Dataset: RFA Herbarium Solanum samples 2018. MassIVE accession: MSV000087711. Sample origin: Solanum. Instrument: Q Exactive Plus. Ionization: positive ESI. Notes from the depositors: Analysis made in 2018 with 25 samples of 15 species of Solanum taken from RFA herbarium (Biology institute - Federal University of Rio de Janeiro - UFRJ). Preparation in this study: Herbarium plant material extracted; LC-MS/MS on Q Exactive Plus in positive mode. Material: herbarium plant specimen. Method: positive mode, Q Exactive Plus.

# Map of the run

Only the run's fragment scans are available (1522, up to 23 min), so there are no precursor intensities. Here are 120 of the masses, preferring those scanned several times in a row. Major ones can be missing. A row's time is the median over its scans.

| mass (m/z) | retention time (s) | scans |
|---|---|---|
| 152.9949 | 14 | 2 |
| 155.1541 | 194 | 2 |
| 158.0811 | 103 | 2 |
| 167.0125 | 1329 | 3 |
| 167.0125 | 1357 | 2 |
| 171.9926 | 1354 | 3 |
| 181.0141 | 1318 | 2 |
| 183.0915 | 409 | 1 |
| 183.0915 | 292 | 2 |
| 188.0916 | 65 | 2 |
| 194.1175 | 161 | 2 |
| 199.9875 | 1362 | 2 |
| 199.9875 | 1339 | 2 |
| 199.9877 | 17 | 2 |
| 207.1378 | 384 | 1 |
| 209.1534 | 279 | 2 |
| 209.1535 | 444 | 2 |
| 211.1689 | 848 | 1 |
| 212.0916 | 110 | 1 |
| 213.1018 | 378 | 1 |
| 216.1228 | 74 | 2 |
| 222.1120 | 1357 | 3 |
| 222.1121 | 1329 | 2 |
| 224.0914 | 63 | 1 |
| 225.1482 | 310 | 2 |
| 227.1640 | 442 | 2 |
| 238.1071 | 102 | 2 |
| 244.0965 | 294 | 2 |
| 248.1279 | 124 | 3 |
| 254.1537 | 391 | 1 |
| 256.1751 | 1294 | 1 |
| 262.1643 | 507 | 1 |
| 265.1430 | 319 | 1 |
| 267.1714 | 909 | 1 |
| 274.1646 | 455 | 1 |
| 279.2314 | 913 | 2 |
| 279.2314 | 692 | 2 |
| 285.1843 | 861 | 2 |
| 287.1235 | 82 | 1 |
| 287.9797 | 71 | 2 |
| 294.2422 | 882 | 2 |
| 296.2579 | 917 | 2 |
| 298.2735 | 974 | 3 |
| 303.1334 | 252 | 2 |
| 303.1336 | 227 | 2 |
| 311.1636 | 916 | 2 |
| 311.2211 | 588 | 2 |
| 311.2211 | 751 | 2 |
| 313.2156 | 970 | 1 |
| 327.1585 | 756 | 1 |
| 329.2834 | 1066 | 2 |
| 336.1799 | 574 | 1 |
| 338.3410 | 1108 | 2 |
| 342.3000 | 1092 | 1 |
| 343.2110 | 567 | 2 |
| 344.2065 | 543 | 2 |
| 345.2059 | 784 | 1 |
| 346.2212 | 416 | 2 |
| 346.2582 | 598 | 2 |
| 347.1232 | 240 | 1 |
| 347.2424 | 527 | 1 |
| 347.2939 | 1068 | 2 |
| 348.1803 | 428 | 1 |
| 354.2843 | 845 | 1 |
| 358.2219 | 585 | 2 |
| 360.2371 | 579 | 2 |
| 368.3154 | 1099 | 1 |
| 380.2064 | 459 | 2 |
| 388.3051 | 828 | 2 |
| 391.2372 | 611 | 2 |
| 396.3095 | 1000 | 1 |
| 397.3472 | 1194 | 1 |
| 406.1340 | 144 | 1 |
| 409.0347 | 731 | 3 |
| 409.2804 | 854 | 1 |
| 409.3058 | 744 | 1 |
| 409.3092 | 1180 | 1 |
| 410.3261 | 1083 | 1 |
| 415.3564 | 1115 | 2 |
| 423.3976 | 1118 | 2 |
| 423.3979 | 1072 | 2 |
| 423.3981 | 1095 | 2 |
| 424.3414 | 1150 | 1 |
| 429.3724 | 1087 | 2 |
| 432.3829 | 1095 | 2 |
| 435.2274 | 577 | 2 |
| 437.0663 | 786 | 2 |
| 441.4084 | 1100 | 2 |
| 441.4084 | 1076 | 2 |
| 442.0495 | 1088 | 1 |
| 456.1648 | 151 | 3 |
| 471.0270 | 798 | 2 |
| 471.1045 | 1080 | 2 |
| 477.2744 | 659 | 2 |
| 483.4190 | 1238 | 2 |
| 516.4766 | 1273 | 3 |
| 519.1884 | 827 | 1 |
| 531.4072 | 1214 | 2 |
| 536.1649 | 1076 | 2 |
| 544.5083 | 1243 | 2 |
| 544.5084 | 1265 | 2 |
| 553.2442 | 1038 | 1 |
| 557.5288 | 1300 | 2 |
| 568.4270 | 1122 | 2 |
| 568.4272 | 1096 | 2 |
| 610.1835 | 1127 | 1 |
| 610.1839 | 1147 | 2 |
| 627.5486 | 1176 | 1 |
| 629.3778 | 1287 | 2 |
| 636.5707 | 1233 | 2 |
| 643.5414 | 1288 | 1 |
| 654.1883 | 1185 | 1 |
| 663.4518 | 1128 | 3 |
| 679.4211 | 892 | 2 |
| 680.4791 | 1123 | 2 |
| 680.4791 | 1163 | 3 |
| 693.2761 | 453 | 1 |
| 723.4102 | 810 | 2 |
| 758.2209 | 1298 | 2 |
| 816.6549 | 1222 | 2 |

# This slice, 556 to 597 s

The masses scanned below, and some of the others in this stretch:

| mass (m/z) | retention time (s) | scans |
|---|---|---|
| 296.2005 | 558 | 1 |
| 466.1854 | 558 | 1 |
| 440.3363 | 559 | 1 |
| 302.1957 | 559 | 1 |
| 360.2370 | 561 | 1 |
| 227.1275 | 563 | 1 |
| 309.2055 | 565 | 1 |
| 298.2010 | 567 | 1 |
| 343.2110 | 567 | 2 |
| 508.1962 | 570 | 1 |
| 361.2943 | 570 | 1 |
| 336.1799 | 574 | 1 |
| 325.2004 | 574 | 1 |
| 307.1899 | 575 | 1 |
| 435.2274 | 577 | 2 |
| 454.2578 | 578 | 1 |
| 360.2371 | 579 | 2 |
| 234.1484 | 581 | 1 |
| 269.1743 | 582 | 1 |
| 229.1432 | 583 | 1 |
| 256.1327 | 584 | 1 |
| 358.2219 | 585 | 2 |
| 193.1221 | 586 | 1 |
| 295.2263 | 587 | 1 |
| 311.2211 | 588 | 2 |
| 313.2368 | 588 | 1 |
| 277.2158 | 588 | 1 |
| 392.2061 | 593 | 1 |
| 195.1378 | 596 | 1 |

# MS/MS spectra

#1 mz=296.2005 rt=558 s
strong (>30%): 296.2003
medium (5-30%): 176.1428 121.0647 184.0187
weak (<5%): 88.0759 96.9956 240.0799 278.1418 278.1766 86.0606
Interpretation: The ion is C20H26NO+. (p = 0.99).
Peak formulas, by exact mass: 86.0606 C4H8NO+; 88.0759 C4H10NO+; 121.0647 C8H9O+ (C12H17N lost); 176.1428 C12H18N+ (C8H8O lost); 296.2003 C20H26NO+ precursor

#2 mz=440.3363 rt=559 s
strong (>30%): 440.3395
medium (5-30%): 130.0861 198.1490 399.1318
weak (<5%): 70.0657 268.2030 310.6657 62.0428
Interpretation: Tentative formulas, best first: C25H46NO5+, score 0.36. Low-mass fragments fit 130.0861 C6H12NO2+.

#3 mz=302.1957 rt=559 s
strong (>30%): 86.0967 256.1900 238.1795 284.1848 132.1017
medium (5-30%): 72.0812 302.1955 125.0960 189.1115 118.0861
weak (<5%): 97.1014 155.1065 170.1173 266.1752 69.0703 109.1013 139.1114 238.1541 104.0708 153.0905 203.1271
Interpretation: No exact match. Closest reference: 3-hydroxypentanoyl leucine, CCC(O)CC(=O)NC(CC(C)C)C(=O)O ([M+H]+ 232.1543), shifted by +70.0419 (+C4H6O). That gives C15H27NO5 ([M+H]+). The scaffold is a hypothesis.
Peak formulas, by exact mass: 86.0967 C5H12N+; 125.0960 C8H13O+ (C7H15NO4 lost); 132.1017 C6H14NO2+ (C9H14O3 lost); 153.0905 C9H13O2+ (C6H15NO3 lost); 170.1173 C9H16NO2+ (C6H12O3 lost); 238.1795 C14H24NO2+ (CH2O2 + H2O lost); 256.1900 C14H26NO3+ (CH2O2 lost); 266.1752 C15H24NO3+ (2 H2O lost); 284.1848 C15H26NO4+ (H2O lost); 302.1955 C15H28NO5+ precursor

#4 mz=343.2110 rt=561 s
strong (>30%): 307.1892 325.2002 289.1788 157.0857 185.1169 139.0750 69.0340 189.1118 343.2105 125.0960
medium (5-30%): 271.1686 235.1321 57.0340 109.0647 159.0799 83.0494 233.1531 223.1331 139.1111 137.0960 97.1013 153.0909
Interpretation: The ion is C18H31O6+. (p = 0.98).
Peak formulas, by exact mass: 57.0340 C3H5O+; 69.0340 C4H5O+; 83.0494 C5H7O+; 97.1013 C7H13+; 109.0647 C7H9O+; 125.0960 C8H13O+; 137.0960 C9H13O+; 139.0750 C8H11O2+; 139.1111 C9H15O+; 153.0909 C9H13O2+ (C9H18O4 lost); 157.0857 C8H13O3+ (C10H18O3 lost); 159.0799 C11H11O+; 185.1169 C10H17O3+ (C8H14O3 lost); 189.1118 C9H17O4+ (C9H14O2 lost); 223.1331 C13H19O3+ (C5H12O3 lost); 233.1531 C15H21O2+; 271.1686 C18H23O2+; 289.1788 C18H25O3+ (3 H2O lost); 307.1892 C18H27O4+ (2 H2O lost); 325.2002 C18H29O5+ (H2O lost); 343.2105 C18H31O6+ precursor

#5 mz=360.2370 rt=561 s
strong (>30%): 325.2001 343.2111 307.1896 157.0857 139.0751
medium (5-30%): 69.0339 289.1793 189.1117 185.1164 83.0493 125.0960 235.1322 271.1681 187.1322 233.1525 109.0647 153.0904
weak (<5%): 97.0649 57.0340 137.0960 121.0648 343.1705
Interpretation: Likely formula C18H30O6 ([M+NH4]+, ion C18H34NO6+). (p = 0.98).
Peak formulas, by exact mass: 57.0340 C3H5O+; 69.0339 C4H5O+; 83.0493 C5H7O+; 97.0649 C6H9O+; 109.0647 C7H9O+; 125.0960 C8H13O+; 137.0960 C9H13O+; 139.0751 C8H11O2+; 153.0904 C9H13O2+; 157.0857 C8H13O3+; 185.1164 C10H17O3+ (C8H17NO3 lost); 187.1322 C10H19O3+ (C8H15NO3 lost); 189.1117 C9H17O4+ (C9H17NO2 lost); 233.1525 C15H21O2+; 271.1681 C18H23O2+; 289.1793 C18H25O3+; 307.1896 C18H27O4+ (2 H2O + NH3 lost); 325.2001 C18H29O5+ (H2O + NH3 lost); 343.2111 C18H31O6+ (NH3 lost)

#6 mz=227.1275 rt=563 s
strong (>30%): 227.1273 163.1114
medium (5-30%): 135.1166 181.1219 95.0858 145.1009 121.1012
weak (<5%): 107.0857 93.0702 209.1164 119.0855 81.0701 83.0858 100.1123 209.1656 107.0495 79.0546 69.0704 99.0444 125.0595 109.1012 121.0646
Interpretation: Likely formula C12H18O4 ([M+H]+, ion C12H19O4+). (p = 0.91).
Peak formulas, by exact mass: 81.0701 C6H9+ (C6H10O4 lost); 83.0858 C6H11+ (C6H8O4 lost); 93.0702 C7H9+ (C5H10O4 lost); 95.0858 C7H11+ (C5H8O4 lost); 107.0857 C8H11+ (C4H8O4 lost); 119.0855 C9H11+ (C3H8O4 lost); 121.1012 C9H13+ (C3H6O4 lost); 135.1166 C10H15+ (C2H4O4 lost); 145.1009 C11H13+; 163.1114 C11H15O+ (CH2O2 + H2O lost); 181.1219 C11H17O2+ (CH2O2 lost); 209.1164 C12H17O3+ (H2O lost); 227.1273 C12H19O4+ precursor

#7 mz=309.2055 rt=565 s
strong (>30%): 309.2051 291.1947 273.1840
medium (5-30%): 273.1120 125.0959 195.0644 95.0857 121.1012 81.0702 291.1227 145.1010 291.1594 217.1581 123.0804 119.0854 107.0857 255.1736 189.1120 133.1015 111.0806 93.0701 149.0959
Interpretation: The ion is C18H29O4+. (p = 1.00).
Peak formulas, by exact mass: 81.0702 C6H9+; 93.0701 C7H9+; 95.0857 C7H11+; 107.0857 C8H11+; 111.0806 C7H11O+ (C11H18O3 lost); 119.0854 C9H11+ (C9H18O4 lost); 121.1012 C9H13+ (C9H16O4 lost); 123.0804 C8H11O+ (C10H18O3 lost); 125.0959 C8H13O+ (C10H16O3 lost); 133.1015 C10H13+ (C8H16O4 lost); 145.1010 C11H13+ (C7H16O4 lost); 149.0959 C10H13O+ (C8H16O3 lost); 189.1120 C9H17O4+ (C9H12 lost); 195.0644 C10H11O4+ (C8H18 lost); 217.1581 C15H21O+ (C3H8O3 lost); 255.1736 C18H23O+ (3 H2O lost); 273.1840 C18H25O2+ (2 H2O lost); 291.1947 C18H27O3+ (H2O lost); 309.2051 C18H29O4+ precursor

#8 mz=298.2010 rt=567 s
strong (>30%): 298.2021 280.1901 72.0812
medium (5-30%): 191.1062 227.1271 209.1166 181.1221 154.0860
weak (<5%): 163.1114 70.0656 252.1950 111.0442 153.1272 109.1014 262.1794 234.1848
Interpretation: The ion is C16H28NO4+. (p = 0.99).
Peak formulas, by exact mass: 72.0812 C4H10N+; 154.0860 C8H12NO2+ (C8H16O2 lost); 163.1114 C11H15O+ (C5H13NO3 lost); 181.1221 C11H17O2+ (C5H11NO2 lost); 209.1166 C12H17O3+ (C4H11NO lost); 227.1271 C12H19O4+ (C4H9N lost); 280.1901 C16H26NO3+ (H2O lost); 298.2021 C16H28NO4+ precursor
Possible structures for C16H27NO4 [M+H]+ (probability): CC(O)C(O)C=CC=CCCC=CC(=O)NCC(C)(C)O 0.11; O=C(O)CCCCCCCC(=O)CCC(=O)N1CCCC1 (in silico) 0.04; something else 0.85

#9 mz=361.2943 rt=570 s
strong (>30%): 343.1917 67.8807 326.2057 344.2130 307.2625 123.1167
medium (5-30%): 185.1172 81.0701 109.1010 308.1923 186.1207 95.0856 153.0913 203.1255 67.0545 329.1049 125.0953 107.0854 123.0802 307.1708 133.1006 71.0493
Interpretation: Precursor loses 3 H2O to 307.2625. Low-mass fragments fit 153.0913 C9H13O2+, 133.1006 C10H13+, 123.1167 C9H15+, 123.0802 C8H11O+, 109.1010 C8H13+, 107.0854 C8H11+, 95.0856 C7H11+, 81.0701 C6H9+, 71.0493 C4H7O+, 67.0545 C5H7+.

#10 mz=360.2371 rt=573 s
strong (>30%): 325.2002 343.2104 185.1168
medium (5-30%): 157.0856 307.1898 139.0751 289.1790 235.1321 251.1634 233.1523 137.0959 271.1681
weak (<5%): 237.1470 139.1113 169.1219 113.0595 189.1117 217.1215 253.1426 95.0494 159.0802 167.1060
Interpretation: Likely formula C18H30O6 ([M+NH4]+, ion C18H34NO6+). (p = 0.99).
Peak formulas, by exact mass: 113.0595 C6H9O2+; 137.0959 C9H13O+; 139.0751 C8H11O2+; 139.1113 C9H15O+; 157.0856 C8H13O3+; 169.1219 C10H17O2+ (C8H17NO4 lost); 185.1168 C10H17O3+ (C8H17NO3 lost); 251.1634 C15H23O3+; 271.1681 C18H23O2+; 289.1790 C18H25O3+; 307.1898 C18H27O4+ (2 H2O + NH3 lost); 325.2002 C18H29O5+ (H2O + NH3 lost); 343.2104 C18H31O6+ (NH3 lost)

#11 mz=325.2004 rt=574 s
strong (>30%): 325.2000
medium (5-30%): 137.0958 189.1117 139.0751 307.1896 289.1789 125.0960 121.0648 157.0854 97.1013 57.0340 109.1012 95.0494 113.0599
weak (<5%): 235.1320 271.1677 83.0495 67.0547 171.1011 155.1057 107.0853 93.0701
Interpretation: Elutes with scan 10, and together they fit one molecule, C18H30O6, as [M+NH4]+ there and [M+H-H2O]+ here. That would make the ion C18H29O5+.
Peak formulas, by exact mass: 57.0340 C3H5O+; 67.0547 C5H7+; 83.0495 C5H7O+; 93.0701 C7H9+; 95.0494 C6H7O+; 97.1013 C7H13+; 107.0853 C8H11+; 109.1012 C8H13+; 113.0599 C6H9O2+; 121.0648 C8H9O+; 125.0960 C8H13O+; 137.0958 C9H13O+ (C9H16O4 lost); 139.0751 C8H11O2+ (C10H18O3 lost); 155.1057 C9H15O2+ (C9H14O3 lost); 157.0854 C8H13O3+ (C10H16O2 lost); 171.1011 C9H15O3+ (C9H14O2 lost); 189.1117 C9H17O4+ (C9H12O lost); 235.1320 C14H19O3+ (C4H10O2 lost); 289.1789 C18H25O3+ (2 H2O lost); 307.1896 C18H27O4+ (H2O lost); 325.2000 C18H29O5+ precursor

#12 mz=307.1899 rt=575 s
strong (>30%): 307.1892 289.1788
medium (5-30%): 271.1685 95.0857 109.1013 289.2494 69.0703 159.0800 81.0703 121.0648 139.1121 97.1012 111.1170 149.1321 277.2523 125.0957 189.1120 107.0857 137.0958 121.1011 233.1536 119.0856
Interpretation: Comes out with scan 10, and together they fit one molecule, C18H30O6, as [M+NH4]+ there and [M+H-2H2O]+ here. That would make the ion C18H27O4+.
Peak formulas, by exact mass: 69.0703 C5H9+; 81.0703 C6H9+; 95.0857 C7H11+; 97.1012 C7H13+; 107.0857 C8H11+; 109.1013 C8H13+ (C10H14O4 lost); 111.1170 C8H15+ (C10H12O4 lost); 119.0856 C9H11+ (C9H16O4 lost); 121.0648 C8H9O+ (C10H18O3 lost); 121.1011 C9H13+ (C9H14O4 lost); 125.0957 C8H13O+ (C10H14O3 lost); 137.0958 C9H13O+ (C9H14O3 lost); 139.1121 C9H15O+ (C9H12O3 lost); 149.1321 C11H17+ (C7H10O4 lost); 159.0800 C11H11O+ (C7H16O3 lost); 189.1120 C9H17O4+ (C9H10 lost); 233.1536 C15H21O2+ (C3H6O2 lost); 271.1685 C18H23O2+ (2 H2O lost); 289.1788 C18H25O3+ (H2O lost); 307.1892 C18H27O4+ precursor

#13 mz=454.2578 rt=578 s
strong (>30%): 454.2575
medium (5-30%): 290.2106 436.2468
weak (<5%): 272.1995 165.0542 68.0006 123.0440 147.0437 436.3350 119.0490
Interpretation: Ion formula probably C27H36NO5+. (p = 0.71).
Peak formulas, by exact mass: 119.0490 C8H7O+; 123.0440 C7H7O2+; 147.0437 C9H7O2+; 165.0542 C9H9O3+; 290.2106 C18H28NO2+ (C9H8O3 lost); 436.2468 C27H34NO4+ (H2O lost); 454.2575 C27H36NO5+ precursor

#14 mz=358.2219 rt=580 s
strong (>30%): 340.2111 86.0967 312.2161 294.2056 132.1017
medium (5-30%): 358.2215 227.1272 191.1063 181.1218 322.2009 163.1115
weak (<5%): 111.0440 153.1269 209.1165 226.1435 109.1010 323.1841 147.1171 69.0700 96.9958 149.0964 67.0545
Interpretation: Likely formula C18H31NO6 ([M+H]+, ion C18H32NO6+). (p = 0.95). Class: Carboxylic acids and derivatives.
Peak formulas, by exact mass: 86.0967 C5H12N+; 132.1017 C6H14NO2+; 163.1115 C11H15O+ (C7H17NO5 lost); 181.1218 C11H17O2+ (C7H15NO4 lost); 191.1063 C12H15O2+; 227.1272 C12H19O4+ (C6H13NO2 lost); 294.2056 C17H28NO3+ (CH2O2 + H2O lost); 312.2161 C17H30NO4+ (CH2O2 lost); 322.2009 C18H28NO4+ (2 H2O lost); 340.2111 C18H30NO5+ (H2O lost); 358.2215 C18H32NO6+ precursor

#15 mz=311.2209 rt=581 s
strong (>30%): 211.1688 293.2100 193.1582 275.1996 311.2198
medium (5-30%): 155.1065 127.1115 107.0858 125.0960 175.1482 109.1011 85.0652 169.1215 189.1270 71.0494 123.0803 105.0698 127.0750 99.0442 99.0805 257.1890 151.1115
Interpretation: The ion is C18H31O4+. (p = 0.99).
Peak formulas, by exact mass: 71.0494 C4H7O+; 85.0652 C5H9O+; 99.0442 C5H7O2+; 99.0805 C6H11O+; 105.0698 C8H9+; 107.0858 C8H11+; 109.1011 C8H13+; 123.0803 C8H11O+ (C10H20O3 lost); 125.0960 C8H13O+ (C10H18O3 lost); 127.0750 C7H11O2+ (C11H20O2 lost); 127.1115 C8H15O+ (C10H16O3 lost); 151.1115 C10H15O+ (C8H16O3 lost); 155.1065 C9H15O2+ (C9H16O2 lost); 169.1215 C10H17O2+ (C8H14O2 lost); 175.1482 C13H19+ (C5H12O4 lost); 193.1582 C13H21O+ (C5H10O3 lost); 211.1688 C13H23O2+ (C5H8O2 lost); 257.1890 C18H25O+ (3 H2O lost); 275.1996 C18H27O2+ (2 H2O lost); 293.2100 C18H29O3+ (H2O lost); 311.2198 C18H31O4+ precursor

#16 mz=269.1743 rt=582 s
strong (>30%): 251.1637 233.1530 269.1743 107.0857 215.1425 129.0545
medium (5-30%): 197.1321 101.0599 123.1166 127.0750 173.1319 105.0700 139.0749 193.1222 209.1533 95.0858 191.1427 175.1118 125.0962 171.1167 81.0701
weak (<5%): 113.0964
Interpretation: The ion is C15H25O4+. (p = 1.00).
Peak formulas, by exact mass: 81.0701 C6H9+ (C9H16O4 lost); 95.0858 C7H11+ (C8H14O4 lost); 101.0599 C5H9O2+ (C10H16O2 lost); 105.0700 C8H9+ (C7H16O4 lost); 107.0857 C8H11+ (C7H14O4 lost); 113.0964 C7H13O+ (C8H12O3 lost); 123.1166 C9H15+ (C6H10O4 lost); 125.0962 C8H13O+ (C7H12O3 lost); 127.0750 C7H11O2+ (C8H14O2 lost); 129.0545 C6H9O3+ (C9H16O lost); 139.0749 C8H11O2+ (C7H14O2 lost); 171.1167 C13H15+; 173.1319 C13H17+; 175.1118 C12H15O+; 191.1427 C13H19O+ (C2H6O3 lost); 193.1222 C12H17O2+ (C3H8O2 lost); 197.1321 C15H17+; 209.1533 C13H21O2+ (C2H4O2 lost); 215.1425 C15H19O+ (3 H2O lost); 233.1530 C15H21O2+ (2 H2O lost); 251.1637 C15H23O3+ (H2O lost); 269.1743 C15H25O4+ precursor

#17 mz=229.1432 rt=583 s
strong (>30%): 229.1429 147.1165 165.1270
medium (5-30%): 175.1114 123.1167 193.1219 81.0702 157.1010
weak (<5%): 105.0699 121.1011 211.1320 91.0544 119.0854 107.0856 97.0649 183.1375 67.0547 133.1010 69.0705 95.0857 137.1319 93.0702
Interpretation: Level 3: C12H20O4 | [M+H]+ | FA 12:2;O2 or isomer. The places of the oxygens and of any double bond are not determined.
Peak formulas, by exact mass: 67.0547 C5H7+ (C7H14O4 lost); 69.0705 C5H9+ (C7H12O4 lost); 81.0702 C6H9+ (C6H12O4 lost); 91.0544 C7H7+; 93.0702 C7H9+ (C5H12O4 lost); 95.0857 C7H11+ (C5H10O4 lost); 97.0649 C6H9O+ (C6H12O3 lost); 105.0699 C8H9+; 107.0856 C8H11+ (C4H10O4 lost); 119.0854 C9H11+; 121.1011 C9H13+ (C3H8O4 lost); 123.1167 C9H15+ (C3H6O4 lost); 133.1010 C10H13+; 137.1319 C10H17+ (C2H4O4 lost); 147.1165 C11H15+; 157.1010 C12H13+; 165.1270 C11H17O+ (CH2O2 + H2O lost); 175.1114 C12H15O+ (3 H2O lost); 183.1375 C11H19O2+ (CH2O2 lost); 193.1219 C12H17O2+ (2 H2O lost); 229.1429 C12H21O4+ precursor

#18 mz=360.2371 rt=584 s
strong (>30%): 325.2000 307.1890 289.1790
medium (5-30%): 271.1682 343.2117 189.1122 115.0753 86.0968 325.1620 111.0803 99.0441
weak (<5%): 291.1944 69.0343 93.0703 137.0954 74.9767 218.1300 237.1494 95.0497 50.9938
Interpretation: Likely formula C18H30O6 ([M+NH4]+, ion C18H34NO6+). (p = 0.95).
Peak formulas, by exact mass: 69.0343 C4H5O+; 93.0703 C7H9+; 99.0441 C5H7O2+; 111.0803 C7H11O+; 115.0753 C6H11O2+; 137.0954 C9H13O+; 189.1122 C9H17O4+ (C9H17NO2 lost); 271.1682 C18H23O2+; 289.1790 C18H25O3+; 307.1890 C18H27O4+ (2 H2O + NH3 lost); 325.2000 C18H29O5+ (H2O + NH3 lost); 343.2117 C18H31O6+ (NH3 lost)

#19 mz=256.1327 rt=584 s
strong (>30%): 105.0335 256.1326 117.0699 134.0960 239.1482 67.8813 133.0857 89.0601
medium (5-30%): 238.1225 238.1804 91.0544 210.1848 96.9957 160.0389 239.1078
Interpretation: Likely formula C16H17NO2 ([M+H]+, ion C16H18NO2+). (p = 0.98). Class: Benzene and substituted derivatives.
Peak formulas, by exact mass: 91.0544 C7H7+ (C9H11NO2 lost); 105.0335 C7H5O+ (C9H13NO lost); 117.0699 C9H9+ (C7H9NO2 lost); 134.0960 C9H12N+ (C7H6O2 lost); 160.0389 C9H6NO2+ (C7H12 lost); 238.1225 C16H16NO+ (H2O lost); 256.1326 C16H18NO2+ precursor
Possible structures for C16H17NO2 [M+H]+ (probability): N-Benzoyl-L-phenylalaninol, O=C(NC(CO)Cc1ccccc1)c1ccccc1 0.14; [(2S)-2-amino-3-phenylpropyl] benzoate, NC(COC(=O)c1ccccc1)Cc1ccccc1 0.05; something else 0.81

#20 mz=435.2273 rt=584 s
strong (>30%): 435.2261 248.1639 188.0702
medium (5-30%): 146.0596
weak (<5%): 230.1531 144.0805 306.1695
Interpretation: The ion is C26H31N2O4+. (p = 0.98).
Peak formulas, by exact mass: 146.0596 C9H8NO+; 188.0702 C11H10NO2+; 230.1531 C15H20NO+; 248.1639 C15H22NO2+ (C11H9NO2 lost); 435.2261 C26H31N2O4+ precursor

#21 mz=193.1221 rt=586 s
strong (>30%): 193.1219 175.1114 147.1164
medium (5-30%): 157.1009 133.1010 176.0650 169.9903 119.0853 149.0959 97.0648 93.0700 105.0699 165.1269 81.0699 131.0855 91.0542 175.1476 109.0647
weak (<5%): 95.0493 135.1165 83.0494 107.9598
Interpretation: Elutes with scan 17, and together they fit one molecule, C12H20O4, as [M+H]+ there and [M+H-2H2O]+ here. The ion is then C12H17O2+.
Peak formulas, by exact mass: 81.0699 C6H9+ (C6H8O2 lost); 83.0494 C5H7O+ (C7H10O lost); 91.0542 C7H7+ (C5H10O2 lost); 93.0700 C7H9+ (C5H8O2 lost); 95.0493 C6H7O+ (C6H10O lost); 97.0648 C6H9O+ (C6H8O lost); 105.0699 C8H9+ (C4H8O2 lost); 109.0647 C7H9O+ (C5H8O lost); 119.0853 C9H11+ (C3H6O2 lost); 131.0855 C10H11+ (C2H6O2 lost); 133.1010 C10H13+ (C2H4O2 lost); 135.1165 C10H15+ (C2H2O2 lost); 147.1164 C11H15+ (CH2O2 lost); 149.0959 C10H13O+ (C2H4O lost); 157.1009 C12H13+ (2 H2O lost); 165.1269 C11H17O+ (CO lost); 175.1114 C12H15O+ (H2O lost); 193.1219 C12H17O2+ precursor

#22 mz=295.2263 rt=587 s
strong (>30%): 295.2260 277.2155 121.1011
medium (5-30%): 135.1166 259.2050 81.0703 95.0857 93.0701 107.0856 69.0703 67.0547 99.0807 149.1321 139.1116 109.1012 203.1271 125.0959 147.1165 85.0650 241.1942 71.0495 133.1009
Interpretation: The ion is C18H31O3+. (p = 1.00).
Peak formulas, by exact mass: 67.0547 C5H7+; 69.0703 C5H9+; 71.0495 C4H7O+; 81.0703 C6H9+; 85.0650 C5H9O+; 93.0701 C7H9+; 95.0857 C7H11+; 99.0807 C6H11O+ (C12H20O2 lost); 107.0856 C8H11+ (C10H20O3 lost); 109.1012 C8H13+ (C10H18O3 lost); 121.1011 C9H13+ (C9H18O3 lost); 125.0959 C8H13O+ (C10H18O2 lost); 133.1009 C10H13+ (C8H18O3 lost); 135.1166 C10H15+ (C8H16O3 lost); 139.1116 C9H15O+ (C9H16O2 lost); 147.1165 C11H15+ (C7H16O3 lost); 149.1321 C11H17+ (C7H14O3 lost); 241.1942 C18H25+ (3 H2O lost); 259.2050 C18H27O+ (2 H2O lost); 277.2155 C18H29O2+ (H2O lost); 295.2260 C18H31O3+ precursor

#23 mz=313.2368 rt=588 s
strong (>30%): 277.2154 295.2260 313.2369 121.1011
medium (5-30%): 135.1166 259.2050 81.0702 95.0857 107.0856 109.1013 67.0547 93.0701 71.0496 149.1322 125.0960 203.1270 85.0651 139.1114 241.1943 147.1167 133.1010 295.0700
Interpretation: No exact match. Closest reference: FA 18:2;O3 ([M+H-H2O]+ 311.2217), shifted by +2.0157 (+H2). That gives C18H33O4+. Most simply two more hydrogens (a reduced form), position undetermined. The formula is firmer than the structure.
Peak formulas, by exact mass: 67.0547 C5H7+; 81.0702 C6H9+; 85.0651 C5H9O+; 93.0701 C7H9+; 95.0857 C7H11+; 107.0856 C8H11+; 109.1013 C8H13+; 121.1011 C9H13+ (C9H20O4 lost); 125.0960 C8H13O+ (C10H20O3 lost); 133.1010 C10H13+; 135.1166 C10H15+ (C8H18O4 lost); 139.1114 C9H15O+ (C9H18O3 lost); 147.1167 C11H15+; 149.1322 C11H17+ (C7H16O4 lost); 241.1943 C18H25+; 259.2050 C18H27O+ (3 H2O lost); 277.2154 C18H29O2+ (2 H2O lost); 295.2260 C18H31O3+ (H2O lost); 313.2369 C18H33O4+ precursor

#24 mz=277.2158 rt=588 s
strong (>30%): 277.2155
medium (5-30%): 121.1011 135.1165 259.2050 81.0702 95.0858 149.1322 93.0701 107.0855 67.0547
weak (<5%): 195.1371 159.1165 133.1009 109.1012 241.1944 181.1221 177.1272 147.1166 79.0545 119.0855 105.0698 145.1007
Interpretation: The ion is C18H29O2+. (p = 1.00). Class: Fatty Acyls.
Peak formulas, by exact mass: 67.0547 C5H7+; 79.0545 C6H7+ (C12H22O2 lost); 81.0702 C6H9+ (C12H20O2 lost); 93.0701 C7H9+ (C11H20O2 lost); 95.0858 C7H11+ (C11H18O2 lost); 105.0698 C8H9+ (C10H20O2 lost); 107.0855 C8H11+ (C10H18O2 lost); 109.1012 C8H13+ (C10H16O2 lost); 119.0855 C9H11+ (C9H18O2 lost); 121.1011 C9H13+ (C9H16O2 lost); 133.1009 C10H13+ (C8H16O2 lost); 135.1165 C10H15+ (C8H14O2 lost); 145.1007 C11H13+ (C7H16O2 lost); 147.1166 C11H15+ (C7H14O2 lost); 149.1322 C11H17+ (C7H12O2 lost); 159.1165 C12H15+ (C6H14O2 lost); 177.1272 C12H17O+ (C6H12O lost); 181.1221 C11H17O2+ (C7H12 lost); 195.1371 C12H19O2+ (C6H10 lost); 241.1944 C18H25+ (2 H2O lost); 259.2050 C18H27O+ (H2O lost); 277.2155 C18H29O2+ precursor

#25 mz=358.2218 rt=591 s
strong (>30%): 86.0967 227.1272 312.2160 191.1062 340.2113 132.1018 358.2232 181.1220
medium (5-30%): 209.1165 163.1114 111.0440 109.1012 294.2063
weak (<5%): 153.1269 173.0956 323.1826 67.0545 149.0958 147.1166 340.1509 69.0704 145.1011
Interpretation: Likely formula C18H31NO6 ([M+H]+, ion C18H32NO6+). (p = 0.98). Class: Carboxylic acids and derivatives.
Peak formulas, by exact mass: 86.0967 C5H12N+; 109.1012 C8H13+; 111.0440 C6H7O2+; 132.1018 C6H14NO2+; 153.1269 C10H17O+; 163.1114 C11H15O+ (C7H17NO5 lost); 173.0956 C12H13O+; 181.1220 C11H17O2+ (C7H15NO4 lost); 191.1062 C12H15O2+; 209.1165 C12H17O3+ (C6H15NO3 lost); 227.1272 C12H19O4+ (C6H13NO2 lost); 294.2063 C17H28NO3+ (CH2O2 + H2O lost); 312.2160 C17H30NO4+ (CH2O2 lost); 340.2113 C18H30NO5+ (H2O lost); 358.2232 C18H32NO6+ precursor

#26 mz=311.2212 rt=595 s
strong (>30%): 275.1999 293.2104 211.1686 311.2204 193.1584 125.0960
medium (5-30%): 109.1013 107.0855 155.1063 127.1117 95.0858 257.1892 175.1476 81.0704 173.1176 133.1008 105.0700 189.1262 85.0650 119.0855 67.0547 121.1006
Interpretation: The ion is C18H31O4+. (p = 0.99).
Peak formulas, by exact mass: 67.0547 C5H7+; 81.0704 C6H9+; 85.0650 C5H9O+; 95.0858 C7H11+; 105.0700 C8H9+; 107.0855 C8H11+; 109.1013 C8H13+; 119.0855 C9H11+ (C9H20O4 lost); 121.1006 C9H13+ (C9H18O4 lost); 125.0960 C8H13O+ (C10H18O3 lost); 127.1117 C8H15O+ (C10H16O3 lost); 133.1008 C10H13+ (C8H18O4 lost); 155.1063 C9H15O2+ (C9H16O2 lost); 173.1176 C9H17O3+ (C9H14O lost); 175.1476 C13H19+ (C5H12O4 lost); 193.1584 C13H21O+ (C5H10O3 lost); 211.1686 C13H23O2+ (C5H8O2 lost); 257.1892 C18H25O+ (3 H2O lost); 275.1999 C18H27O2+ (2 H2O lost); 293.2104 C18H29O3+ (H2O lost); 311.2204 C18H31O4+ precursor

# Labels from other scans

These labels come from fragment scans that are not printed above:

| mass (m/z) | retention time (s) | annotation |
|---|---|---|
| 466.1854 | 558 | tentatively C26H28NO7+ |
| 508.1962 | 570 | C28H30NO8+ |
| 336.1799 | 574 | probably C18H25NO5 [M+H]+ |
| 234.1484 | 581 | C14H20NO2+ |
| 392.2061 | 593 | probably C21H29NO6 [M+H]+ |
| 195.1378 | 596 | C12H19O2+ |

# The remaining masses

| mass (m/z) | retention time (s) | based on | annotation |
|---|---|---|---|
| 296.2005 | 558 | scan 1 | C20H26NO+ |
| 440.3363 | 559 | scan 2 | unlabelled |
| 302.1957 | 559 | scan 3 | probably C15H27NO5 [M+H]+ |
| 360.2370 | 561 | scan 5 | probably C18H30O6 [M+NH4]+ |
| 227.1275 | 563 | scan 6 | probably C12H18O4 [M+H]+ |
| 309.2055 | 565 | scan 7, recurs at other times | C18H29O4+ (perhaps background, or a peak's tail) |
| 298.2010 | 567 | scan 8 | C16H28NO4+ |
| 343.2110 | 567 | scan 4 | C18H31O6+ |
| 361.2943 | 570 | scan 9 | unlabelled |
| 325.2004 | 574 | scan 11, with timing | probably [M+H-H2O]+ of the molecule that gives 360.2371 (C18H30O6) |
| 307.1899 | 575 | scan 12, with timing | probably [M+H-2H2O]+ of the molecule that gives 360.2371 (C18H30O6) |
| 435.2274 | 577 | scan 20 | C26H31N2O4+ |
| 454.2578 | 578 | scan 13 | tentatively C27H36NO5+ |
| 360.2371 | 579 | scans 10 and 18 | probably C18H30O6 [M+NH4]+ |
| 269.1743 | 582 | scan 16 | C15H25O4+ |
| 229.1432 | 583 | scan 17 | tentatively FA 12:2;O2 or an isomer, C12H20O4 [M+H]+ |
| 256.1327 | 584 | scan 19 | probably C16H17NO2 [M+H]+ |
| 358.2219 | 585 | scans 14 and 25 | probably C18H31NO6 [M+H]+ |
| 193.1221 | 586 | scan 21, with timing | probably [M+H-2H2O]+ of the molecule that gives 229.1432 (tentatively FA 12:2;O2 or an isomer) |
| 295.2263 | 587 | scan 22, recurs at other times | C18H31O3+ (perhaps background, or a peak's tail) |
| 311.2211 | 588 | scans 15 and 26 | C18H31O4+ |
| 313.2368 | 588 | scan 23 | C18H33O4+ |
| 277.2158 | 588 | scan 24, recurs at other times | C18H29O2+ (perhaps background, or a peak's tail) |

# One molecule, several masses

- At 579 s, 3 masses probably come from one molecule, C18H30O6: 360.2371 [M+NH4]+, 325.2004 [M+H-H2O]+ and 307.1899 [M+H-2H2O]+.
- At 583 s, 2 masses probably come from one molecule, tentatively FA 12:2;O2 or an isomer (C12H20O4): 229.1432 [M+H]+ and 193.1221 [M+H-2H2O]+.